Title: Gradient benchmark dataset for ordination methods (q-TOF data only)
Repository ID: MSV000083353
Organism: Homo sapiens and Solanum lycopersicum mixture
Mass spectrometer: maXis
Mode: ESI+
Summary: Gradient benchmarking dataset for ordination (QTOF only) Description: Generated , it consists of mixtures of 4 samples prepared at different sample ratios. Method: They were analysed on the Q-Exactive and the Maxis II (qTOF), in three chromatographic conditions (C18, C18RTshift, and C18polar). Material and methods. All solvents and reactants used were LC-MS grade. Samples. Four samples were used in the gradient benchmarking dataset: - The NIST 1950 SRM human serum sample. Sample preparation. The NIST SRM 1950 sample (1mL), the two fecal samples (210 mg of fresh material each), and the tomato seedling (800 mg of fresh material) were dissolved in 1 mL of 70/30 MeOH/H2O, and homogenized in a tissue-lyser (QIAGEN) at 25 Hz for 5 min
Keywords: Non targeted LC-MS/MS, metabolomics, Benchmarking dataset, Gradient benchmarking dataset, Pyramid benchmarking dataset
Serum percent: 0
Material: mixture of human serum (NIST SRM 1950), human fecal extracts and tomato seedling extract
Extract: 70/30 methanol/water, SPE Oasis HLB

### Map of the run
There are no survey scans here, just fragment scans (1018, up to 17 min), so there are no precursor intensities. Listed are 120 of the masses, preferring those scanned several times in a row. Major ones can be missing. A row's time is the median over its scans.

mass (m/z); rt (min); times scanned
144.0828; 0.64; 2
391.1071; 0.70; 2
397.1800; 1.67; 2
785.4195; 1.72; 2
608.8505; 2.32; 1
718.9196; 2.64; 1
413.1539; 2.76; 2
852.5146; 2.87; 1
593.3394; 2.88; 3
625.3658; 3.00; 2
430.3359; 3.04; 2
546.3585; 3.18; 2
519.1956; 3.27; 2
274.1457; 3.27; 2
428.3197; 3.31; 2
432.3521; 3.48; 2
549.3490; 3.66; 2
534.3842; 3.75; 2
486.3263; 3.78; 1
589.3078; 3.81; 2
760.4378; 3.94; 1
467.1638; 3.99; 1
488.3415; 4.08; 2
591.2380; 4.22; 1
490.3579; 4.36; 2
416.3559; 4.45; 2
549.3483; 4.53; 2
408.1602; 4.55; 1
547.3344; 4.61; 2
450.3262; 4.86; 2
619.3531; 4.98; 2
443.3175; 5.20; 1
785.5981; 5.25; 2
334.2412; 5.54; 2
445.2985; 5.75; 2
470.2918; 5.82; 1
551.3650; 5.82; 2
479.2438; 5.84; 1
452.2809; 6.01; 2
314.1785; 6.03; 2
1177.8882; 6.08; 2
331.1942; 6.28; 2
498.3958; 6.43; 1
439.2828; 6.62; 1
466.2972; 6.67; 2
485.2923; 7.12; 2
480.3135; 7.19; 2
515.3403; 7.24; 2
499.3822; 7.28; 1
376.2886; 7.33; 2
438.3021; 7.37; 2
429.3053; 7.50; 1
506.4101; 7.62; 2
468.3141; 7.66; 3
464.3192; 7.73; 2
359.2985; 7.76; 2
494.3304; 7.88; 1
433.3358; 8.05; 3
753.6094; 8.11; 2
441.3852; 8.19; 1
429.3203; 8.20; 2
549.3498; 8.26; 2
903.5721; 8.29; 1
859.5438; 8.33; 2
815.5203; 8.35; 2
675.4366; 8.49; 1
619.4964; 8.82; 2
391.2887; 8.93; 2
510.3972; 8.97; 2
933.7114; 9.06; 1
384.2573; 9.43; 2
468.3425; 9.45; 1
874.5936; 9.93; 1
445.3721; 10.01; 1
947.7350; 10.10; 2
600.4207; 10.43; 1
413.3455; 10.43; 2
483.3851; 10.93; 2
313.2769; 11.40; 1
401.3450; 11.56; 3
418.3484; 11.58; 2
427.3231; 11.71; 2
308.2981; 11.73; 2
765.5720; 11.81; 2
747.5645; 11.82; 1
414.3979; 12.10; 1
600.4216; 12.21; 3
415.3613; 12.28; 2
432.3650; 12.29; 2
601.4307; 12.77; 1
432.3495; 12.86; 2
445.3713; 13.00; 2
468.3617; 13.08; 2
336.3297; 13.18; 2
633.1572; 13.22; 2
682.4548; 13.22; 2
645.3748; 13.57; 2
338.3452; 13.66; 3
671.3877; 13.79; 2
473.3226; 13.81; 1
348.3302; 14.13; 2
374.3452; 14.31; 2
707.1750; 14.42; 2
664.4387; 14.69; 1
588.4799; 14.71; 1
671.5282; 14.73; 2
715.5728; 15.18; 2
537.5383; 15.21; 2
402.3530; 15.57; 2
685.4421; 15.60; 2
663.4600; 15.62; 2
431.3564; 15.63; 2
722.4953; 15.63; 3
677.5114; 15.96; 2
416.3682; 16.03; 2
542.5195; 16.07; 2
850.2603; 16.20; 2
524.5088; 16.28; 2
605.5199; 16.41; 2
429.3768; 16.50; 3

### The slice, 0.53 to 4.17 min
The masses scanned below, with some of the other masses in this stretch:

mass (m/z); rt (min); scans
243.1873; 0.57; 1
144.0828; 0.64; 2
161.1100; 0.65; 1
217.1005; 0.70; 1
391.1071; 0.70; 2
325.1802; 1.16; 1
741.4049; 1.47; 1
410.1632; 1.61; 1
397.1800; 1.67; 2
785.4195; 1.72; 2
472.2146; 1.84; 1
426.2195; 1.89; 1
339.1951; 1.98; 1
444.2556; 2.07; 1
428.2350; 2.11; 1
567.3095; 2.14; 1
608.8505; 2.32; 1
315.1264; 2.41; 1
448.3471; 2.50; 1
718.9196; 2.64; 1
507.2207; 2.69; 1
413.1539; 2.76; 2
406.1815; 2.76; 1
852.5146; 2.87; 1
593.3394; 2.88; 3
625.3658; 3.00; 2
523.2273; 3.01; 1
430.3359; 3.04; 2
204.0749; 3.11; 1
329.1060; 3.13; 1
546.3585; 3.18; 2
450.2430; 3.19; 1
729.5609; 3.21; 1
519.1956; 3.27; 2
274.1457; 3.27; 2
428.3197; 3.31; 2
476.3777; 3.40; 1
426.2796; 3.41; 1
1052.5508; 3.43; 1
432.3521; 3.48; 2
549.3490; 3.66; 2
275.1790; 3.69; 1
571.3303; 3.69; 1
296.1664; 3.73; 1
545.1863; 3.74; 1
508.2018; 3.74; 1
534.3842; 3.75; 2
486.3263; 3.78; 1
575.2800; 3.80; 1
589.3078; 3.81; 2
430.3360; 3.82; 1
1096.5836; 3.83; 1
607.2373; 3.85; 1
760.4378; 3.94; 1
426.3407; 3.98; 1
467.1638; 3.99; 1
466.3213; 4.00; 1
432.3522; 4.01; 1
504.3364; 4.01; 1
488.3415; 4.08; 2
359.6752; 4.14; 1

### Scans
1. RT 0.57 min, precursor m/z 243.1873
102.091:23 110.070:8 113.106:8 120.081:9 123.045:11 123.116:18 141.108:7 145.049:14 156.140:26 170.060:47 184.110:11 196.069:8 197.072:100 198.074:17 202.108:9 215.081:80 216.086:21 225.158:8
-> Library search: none. No confident formula. Fragments with one fitting formula: 123.116 C9H15+, 120.081 C8H10N+.

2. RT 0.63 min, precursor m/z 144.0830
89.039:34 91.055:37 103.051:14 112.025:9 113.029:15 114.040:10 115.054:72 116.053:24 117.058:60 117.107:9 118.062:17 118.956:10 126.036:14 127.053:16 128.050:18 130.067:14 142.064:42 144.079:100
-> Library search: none. No confident formula. Fragments with one fitting formula: 128.050 C9H6N+, 91.055 C7H7+, 89.039 C7H5+. Often a marker: 91.055 (benzyl or tropylium); isomers are possible.

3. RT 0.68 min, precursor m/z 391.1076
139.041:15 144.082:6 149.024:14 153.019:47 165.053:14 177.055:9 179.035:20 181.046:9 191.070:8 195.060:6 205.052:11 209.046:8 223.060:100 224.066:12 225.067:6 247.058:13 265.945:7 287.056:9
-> Ion C19H19O9+, likely [M+H]+ of C19H18O9; structure open. This scan alone may not settle the call.
Annotated peaks:
m/z 287.056 C15H11O6+
m/z 223.060 C11H11O5+
m/z 191.070 C11H11O3+
m/z 179.035 C9H7O4+
m/z 177.055 C10H9O3+
m/z 153.019 C7H5O4+
m/z 149.024 C8H5O3+

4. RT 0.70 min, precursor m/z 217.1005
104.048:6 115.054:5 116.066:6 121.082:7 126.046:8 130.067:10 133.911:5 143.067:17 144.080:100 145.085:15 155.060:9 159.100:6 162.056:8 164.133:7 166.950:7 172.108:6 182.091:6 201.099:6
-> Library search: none. No confident formula. Fragments with one fitting formula: 115.054 C9H7+.

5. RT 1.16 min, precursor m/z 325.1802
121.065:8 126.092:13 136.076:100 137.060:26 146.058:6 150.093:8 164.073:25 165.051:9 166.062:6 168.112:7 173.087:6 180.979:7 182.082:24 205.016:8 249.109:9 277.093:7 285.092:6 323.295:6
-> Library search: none. Tentative formulas, best first: C16H25N2O5+ 0.13. Fragments with one fitting formula: 136.076 C8H10NO+, 126.092 C7H12NO+, 121.065 C8H9O+. Often a marker: 136.076 (tyrosine immonium); isomers are possible.

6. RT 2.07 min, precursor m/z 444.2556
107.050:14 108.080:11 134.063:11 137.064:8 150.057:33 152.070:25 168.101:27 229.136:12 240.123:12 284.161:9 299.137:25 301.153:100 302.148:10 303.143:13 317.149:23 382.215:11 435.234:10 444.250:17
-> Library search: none. No confident formula. Fragments with one fitting formula: 108.080 C7H10N+, 107.050 C7H7O+.

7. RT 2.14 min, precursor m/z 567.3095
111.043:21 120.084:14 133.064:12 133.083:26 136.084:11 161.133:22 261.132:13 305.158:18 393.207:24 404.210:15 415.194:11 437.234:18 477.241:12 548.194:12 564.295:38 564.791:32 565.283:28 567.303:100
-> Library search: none. No confident formula. Fragments with one fitting formula: 161.133 C12H17+.

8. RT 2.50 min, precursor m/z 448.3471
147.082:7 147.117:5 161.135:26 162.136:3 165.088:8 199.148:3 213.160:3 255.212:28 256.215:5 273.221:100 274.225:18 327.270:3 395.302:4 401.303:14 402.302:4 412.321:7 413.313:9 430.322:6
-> Best ion formula, uncertain: C27H46NO4+. This scan alone may not settle the call.
Annotated peaks:
m/z 412.321 C27H42NO2+ loss of 2 H2O
m/z 402.302 C25H40NO3+ loss of C2H6O
m/z 273.221 C19H29O+
m/z 255.212 C19H27+
m/z 147.117 C11H15+
m/z 147.082 C10H11O+

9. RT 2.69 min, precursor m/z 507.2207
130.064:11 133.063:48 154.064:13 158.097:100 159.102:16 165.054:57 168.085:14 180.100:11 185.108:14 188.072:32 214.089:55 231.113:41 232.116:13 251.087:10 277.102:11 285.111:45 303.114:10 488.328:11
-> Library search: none. No confident formula. Fragments with one fitting formula: 158.097 C11H12N+.

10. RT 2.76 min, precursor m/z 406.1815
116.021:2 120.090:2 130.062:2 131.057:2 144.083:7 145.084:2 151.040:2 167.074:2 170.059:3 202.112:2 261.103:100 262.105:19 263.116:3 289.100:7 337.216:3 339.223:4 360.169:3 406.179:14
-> Best ion formula, uncertain: C23H24N3O4+. This scan alone may not settle the call.
Annotated peaks:
m/z 406.179 precursor
m/z 261.103 C17H13N2O+

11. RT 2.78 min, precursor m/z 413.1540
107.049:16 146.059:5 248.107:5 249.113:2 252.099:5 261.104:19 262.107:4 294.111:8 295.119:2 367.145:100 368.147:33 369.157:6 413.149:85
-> Ion C25H21N2O4+, likely [M+H]+ of C25H20N2O4; structure open.
Annotated peaks:
m/z 413.149 precursor
m/z 367.145 C24H19N2O2+ loss of CH2O2
m/z 261.104 C17H13N2O+
m/z 248.107 C17H14NO+
m/z 107.049 C7H7O+

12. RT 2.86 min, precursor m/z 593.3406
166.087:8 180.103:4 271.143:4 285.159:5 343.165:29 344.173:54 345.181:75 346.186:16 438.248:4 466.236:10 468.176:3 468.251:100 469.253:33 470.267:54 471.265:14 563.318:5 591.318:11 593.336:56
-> Ion C33H45N4O6+, likely [M+H]+ of C33H44N4O6; structure open. Likely class: Tetrapyrroles and derivatives.
Chance of each structure for C33H44N4O6 [M+H]+:
CCC1=C(C)C(=O)NC1CC1=NC(=Cc2[nH]c(CC3NC(=O)C(CC)C3C)c(C)c2CCC(=O)O)C(CCC(=O)O)=C1C (in silico) (0.12)
CCC=C(C)C(Cc1[nH]c(C=C2N=C(CC3NC(=O)C(C)=C3CC)C(C)=C2CCC(=O)O)c(CCC(=O)O)c1C)NC=O (0.04)
not listed (0.84)
Annotated peaks:
m/z 593.336 precursor
m/z 471.265 C30H35N2O3+
m/z 468.251 C26H34N3O5+
m/z 466.236 C26H32N3O5+
m/z 345.181 C19H25N2O4+
m/z 344.173 C19H24N2O4+•
m/z 343.165 C19H23N2O4+
m/z 285.159 C17H21N2O2+
m/z 180.103 C10H14NO2+
m/z 166.087 C9H12NO2+

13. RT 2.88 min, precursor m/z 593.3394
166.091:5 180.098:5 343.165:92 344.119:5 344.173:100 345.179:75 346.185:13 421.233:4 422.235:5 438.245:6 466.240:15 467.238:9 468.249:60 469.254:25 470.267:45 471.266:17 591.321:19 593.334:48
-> Ion C33H45N4O6+, likely [M+H]+ of C33H44N4O6; structure open. Likely class: Tetrapyrroles and derivatives.
Chance of each structure for C33H44N4O6 [M+H]+:
CCC1=C(C)C(=O)NC1CC1=NC(=Cc2[nH]c(CC3NC(=O)C(CC)C3C)c(C)c2CCC(=O)O)C(CCC(=O)O)=C1C (in silico) (0.12)
CCC=C(C)C(Cc1[nH]c(C=C2N=C(CC3NC(=O)C(C)=C3CC)C(C)=C2CCC(=O)O)c(CCC(=O)O)c1C)NC=O (0.04)
not listed (0.84)
Annotated peaks:
m/z 593.334 precursor
m/z 471.266 C30H35N2O3+
m/z 470.267 C26H36N3O5+
m/z 468.249 C26H34N3O5+
m/z 466.240 C31H32NO3+
m/z 438.245 C30H32NO2+
m/z 422.235 C26H32NO4+
m/z 421.233 C22H33N2O6+
m/z 346.185 C14H26N4O6+•
m/z 345.179 C14H25N4O6+
m/z 344.173 C19H24N2O4+•
m/z 343.165 C19H23N2O4+
m/z 180.098 C5H14N3O4+

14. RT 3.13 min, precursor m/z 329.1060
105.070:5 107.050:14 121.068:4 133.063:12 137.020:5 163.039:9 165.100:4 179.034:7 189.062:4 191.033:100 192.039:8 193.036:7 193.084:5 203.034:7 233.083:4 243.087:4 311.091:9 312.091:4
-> Ion C18H17O6+, likely [M+H]+ of C18H16O6; structure open. This scan alone may not settle the call.
Annotated peaks:
m/z 311.091 C18H15O5+ loss of H2O
m/z 203.034 C11H7O4+
m/z 191.033 C10H7O4+
m/z 179.034 C9H7O4+
m/z 163.039 C9H7O3+
m/z 107.050 C7H7O+
m/z 105.070 C8H9+

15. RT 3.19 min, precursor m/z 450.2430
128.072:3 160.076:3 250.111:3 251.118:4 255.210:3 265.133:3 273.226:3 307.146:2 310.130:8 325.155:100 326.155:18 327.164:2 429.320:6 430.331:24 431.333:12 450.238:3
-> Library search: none. Tentative formulas, best first: C26H32N3O4+ 0.28.

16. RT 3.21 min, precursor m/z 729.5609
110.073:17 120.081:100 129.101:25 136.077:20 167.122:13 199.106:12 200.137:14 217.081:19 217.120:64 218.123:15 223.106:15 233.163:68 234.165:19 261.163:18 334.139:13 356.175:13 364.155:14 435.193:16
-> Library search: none. No confident formula. Fragments with one fitting formula: 136.077 C8H10NO+, 120.081 C8H10N+. Often a marker: 136.077 (tyrosine immonium), 120.081 (phenylalanine immonium); isomers are possible.

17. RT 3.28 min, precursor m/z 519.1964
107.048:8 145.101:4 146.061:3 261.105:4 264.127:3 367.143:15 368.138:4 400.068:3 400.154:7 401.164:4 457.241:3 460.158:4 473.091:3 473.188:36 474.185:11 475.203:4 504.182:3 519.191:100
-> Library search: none. No confident formula. Neutral losses: CH2O2 to 473.188. Fragments with one fitting formula: 145.101 C11H13+.

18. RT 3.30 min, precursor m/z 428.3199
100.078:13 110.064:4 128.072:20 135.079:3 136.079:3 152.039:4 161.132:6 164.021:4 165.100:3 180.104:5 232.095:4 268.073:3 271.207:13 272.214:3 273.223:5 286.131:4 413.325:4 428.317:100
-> The ion is C27H42NO3+.

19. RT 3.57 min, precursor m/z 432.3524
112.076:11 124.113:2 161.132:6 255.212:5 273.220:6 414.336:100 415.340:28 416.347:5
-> Tentatively CC1CNC2C(C)C3C(CC4C5CCC6CC(O)CCC6(C)C5CCC43C)OC2(O)C1 or a related isomer (C27H45NO3, [M+H]+).
Chance of each structure for C27H45NO3 [M+H]+:
CC1CNC2C(C)C3C(CC4C5CCC6CC(O)CCC6(C)C5CCC43C)OC2(O)C1 (0.24)
CC1CNC2(CC1O)OC1CC3C4CCC5CC(O)CCC5(C)C4CCC3(C)C1C2C (0.06)
Peimine, CC1CCC2N(C1)CC1C3CC4C(CC(O)C5CC(O)CCC54C)C3CCC1C2(C)O (0.03)
not listed (0.67)
Annotated peaks:
m/z 414.336 C27H44NO2+ loss of H2O
m/z 255.212 C19H27+
m/z 161.132 C12H17+
m/z 112.076 C6H10NO+

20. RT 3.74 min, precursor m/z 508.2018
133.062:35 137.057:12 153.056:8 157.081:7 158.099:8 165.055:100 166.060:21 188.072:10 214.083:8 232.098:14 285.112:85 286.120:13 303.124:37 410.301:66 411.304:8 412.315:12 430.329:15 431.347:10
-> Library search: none. No confident formula.

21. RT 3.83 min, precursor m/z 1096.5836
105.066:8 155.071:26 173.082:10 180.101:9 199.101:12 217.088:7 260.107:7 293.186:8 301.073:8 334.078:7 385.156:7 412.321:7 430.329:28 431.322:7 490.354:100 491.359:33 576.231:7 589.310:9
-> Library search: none. No confident formula. Fragments with one fitting formula: 155.071 C8H11O3+, 105.066 C3H9N2O2+.

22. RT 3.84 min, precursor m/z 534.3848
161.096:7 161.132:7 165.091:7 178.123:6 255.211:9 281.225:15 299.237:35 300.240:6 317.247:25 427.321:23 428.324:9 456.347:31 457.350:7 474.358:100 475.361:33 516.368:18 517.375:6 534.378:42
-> Ion C31H52NO6+, likely [M+H]+ of C31H51NO6; structure open.
Annotated peaks:
m/z 534.378 precursor
m/z 516.368 C31H50NO5+ loss of H2O
m/z 474.358 C29H48NO4+ loss of C2H4O2
m/z 456.347 C29H46NO3+ loss of C2H6O3
m/z 427.321 C28H43O3+
m/z 317.247 C21H33O2+
m/z 299.237 C21H31O+
m/z 255.211 C19H27+
m/z 178.123 C11H16NO+
m/z 165.091 C10H13O2+
m/z 161.132 C12H17+
m/z 161.096 C11H13O+

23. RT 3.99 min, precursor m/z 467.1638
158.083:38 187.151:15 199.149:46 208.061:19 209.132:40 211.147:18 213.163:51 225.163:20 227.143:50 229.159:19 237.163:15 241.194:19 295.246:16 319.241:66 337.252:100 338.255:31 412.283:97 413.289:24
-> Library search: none. No confident formula.

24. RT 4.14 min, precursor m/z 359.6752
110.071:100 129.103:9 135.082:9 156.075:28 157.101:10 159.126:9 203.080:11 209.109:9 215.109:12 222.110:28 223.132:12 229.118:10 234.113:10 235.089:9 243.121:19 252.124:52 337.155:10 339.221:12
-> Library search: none. No confident formula. Fragments with one fitting formula: 157.101 C12H13+, 129.103 C6H13N2O+, 110.071 C5H8N3+. Often a marker: 110.071 (histidine immonium); isomers are possible.

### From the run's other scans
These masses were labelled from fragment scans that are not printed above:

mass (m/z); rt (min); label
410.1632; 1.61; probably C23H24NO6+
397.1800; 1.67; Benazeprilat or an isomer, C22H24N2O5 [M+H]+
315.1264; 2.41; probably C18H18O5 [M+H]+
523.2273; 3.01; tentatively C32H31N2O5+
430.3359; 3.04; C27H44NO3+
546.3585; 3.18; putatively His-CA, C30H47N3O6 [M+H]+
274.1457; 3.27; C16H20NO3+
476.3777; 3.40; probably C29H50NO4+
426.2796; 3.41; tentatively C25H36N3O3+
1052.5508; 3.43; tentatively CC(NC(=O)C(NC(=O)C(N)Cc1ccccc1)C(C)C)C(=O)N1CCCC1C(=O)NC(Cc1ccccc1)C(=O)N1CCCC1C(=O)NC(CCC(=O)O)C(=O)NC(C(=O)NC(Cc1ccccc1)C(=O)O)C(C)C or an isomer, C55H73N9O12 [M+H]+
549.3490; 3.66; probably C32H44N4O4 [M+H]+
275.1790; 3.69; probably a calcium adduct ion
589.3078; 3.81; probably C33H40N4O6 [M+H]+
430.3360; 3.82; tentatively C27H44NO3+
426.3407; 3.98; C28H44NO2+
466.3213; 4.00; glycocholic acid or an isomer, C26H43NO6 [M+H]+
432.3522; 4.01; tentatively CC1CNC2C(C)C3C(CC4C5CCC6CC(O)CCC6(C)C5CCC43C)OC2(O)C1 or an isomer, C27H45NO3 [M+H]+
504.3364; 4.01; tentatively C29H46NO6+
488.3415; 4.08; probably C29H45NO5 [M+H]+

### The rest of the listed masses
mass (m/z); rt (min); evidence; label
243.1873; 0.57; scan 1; unlabelled
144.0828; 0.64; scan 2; unlabelled
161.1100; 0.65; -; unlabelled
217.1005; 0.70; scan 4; unlabelled
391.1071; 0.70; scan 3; probably C19H18O9 [M+H]+
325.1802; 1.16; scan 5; unlabelled
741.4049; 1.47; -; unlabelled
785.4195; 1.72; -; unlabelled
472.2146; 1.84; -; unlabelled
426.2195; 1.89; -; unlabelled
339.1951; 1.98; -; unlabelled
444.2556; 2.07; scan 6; unlabelled
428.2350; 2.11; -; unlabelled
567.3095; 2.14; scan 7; unlabelled
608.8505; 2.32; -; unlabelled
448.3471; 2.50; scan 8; tentatively C27H46NO4+
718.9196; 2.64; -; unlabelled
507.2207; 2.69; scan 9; unlabelled
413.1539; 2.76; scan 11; probably C25H20N2O4 [M+H]+
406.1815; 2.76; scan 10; tentatively C23H24N3O4+
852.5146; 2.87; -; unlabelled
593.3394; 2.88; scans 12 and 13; probably C33H44N4O6 [M+H]+
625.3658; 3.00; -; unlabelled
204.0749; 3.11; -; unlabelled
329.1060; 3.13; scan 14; probably C18H16O6 [M+H]+
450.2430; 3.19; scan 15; unlabelled
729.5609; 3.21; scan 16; unlabelled
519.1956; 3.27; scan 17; unlabelled
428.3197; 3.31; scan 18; probably C27H42NO3+
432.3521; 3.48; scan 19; tentatively CC1CNC2C(C)C3C(CC4C5CCC6CC(O)CCC6(C)C5CCC43C)OC2(O)C1 or an isomer, C27H45NO3 [M+H]+
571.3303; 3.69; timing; probably [M+Na]+ of the molecule that gives 549.3490 (C32H44N4O4)
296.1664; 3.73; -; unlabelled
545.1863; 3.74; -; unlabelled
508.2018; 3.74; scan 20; unlabelled
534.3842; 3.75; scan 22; probably C31H51NO6 [M+H]+
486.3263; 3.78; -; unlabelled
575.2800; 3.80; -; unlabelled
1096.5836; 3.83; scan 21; unlabelled
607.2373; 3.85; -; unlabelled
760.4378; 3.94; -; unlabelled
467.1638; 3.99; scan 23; unlabelled
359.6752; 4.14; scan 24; unlabelled

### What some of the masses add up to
- At 3.66 min, 2 masses probably come from one molecule, C32H44N4O4: 549.3490 [M+H]+ and 571.3303 [M+Na]+.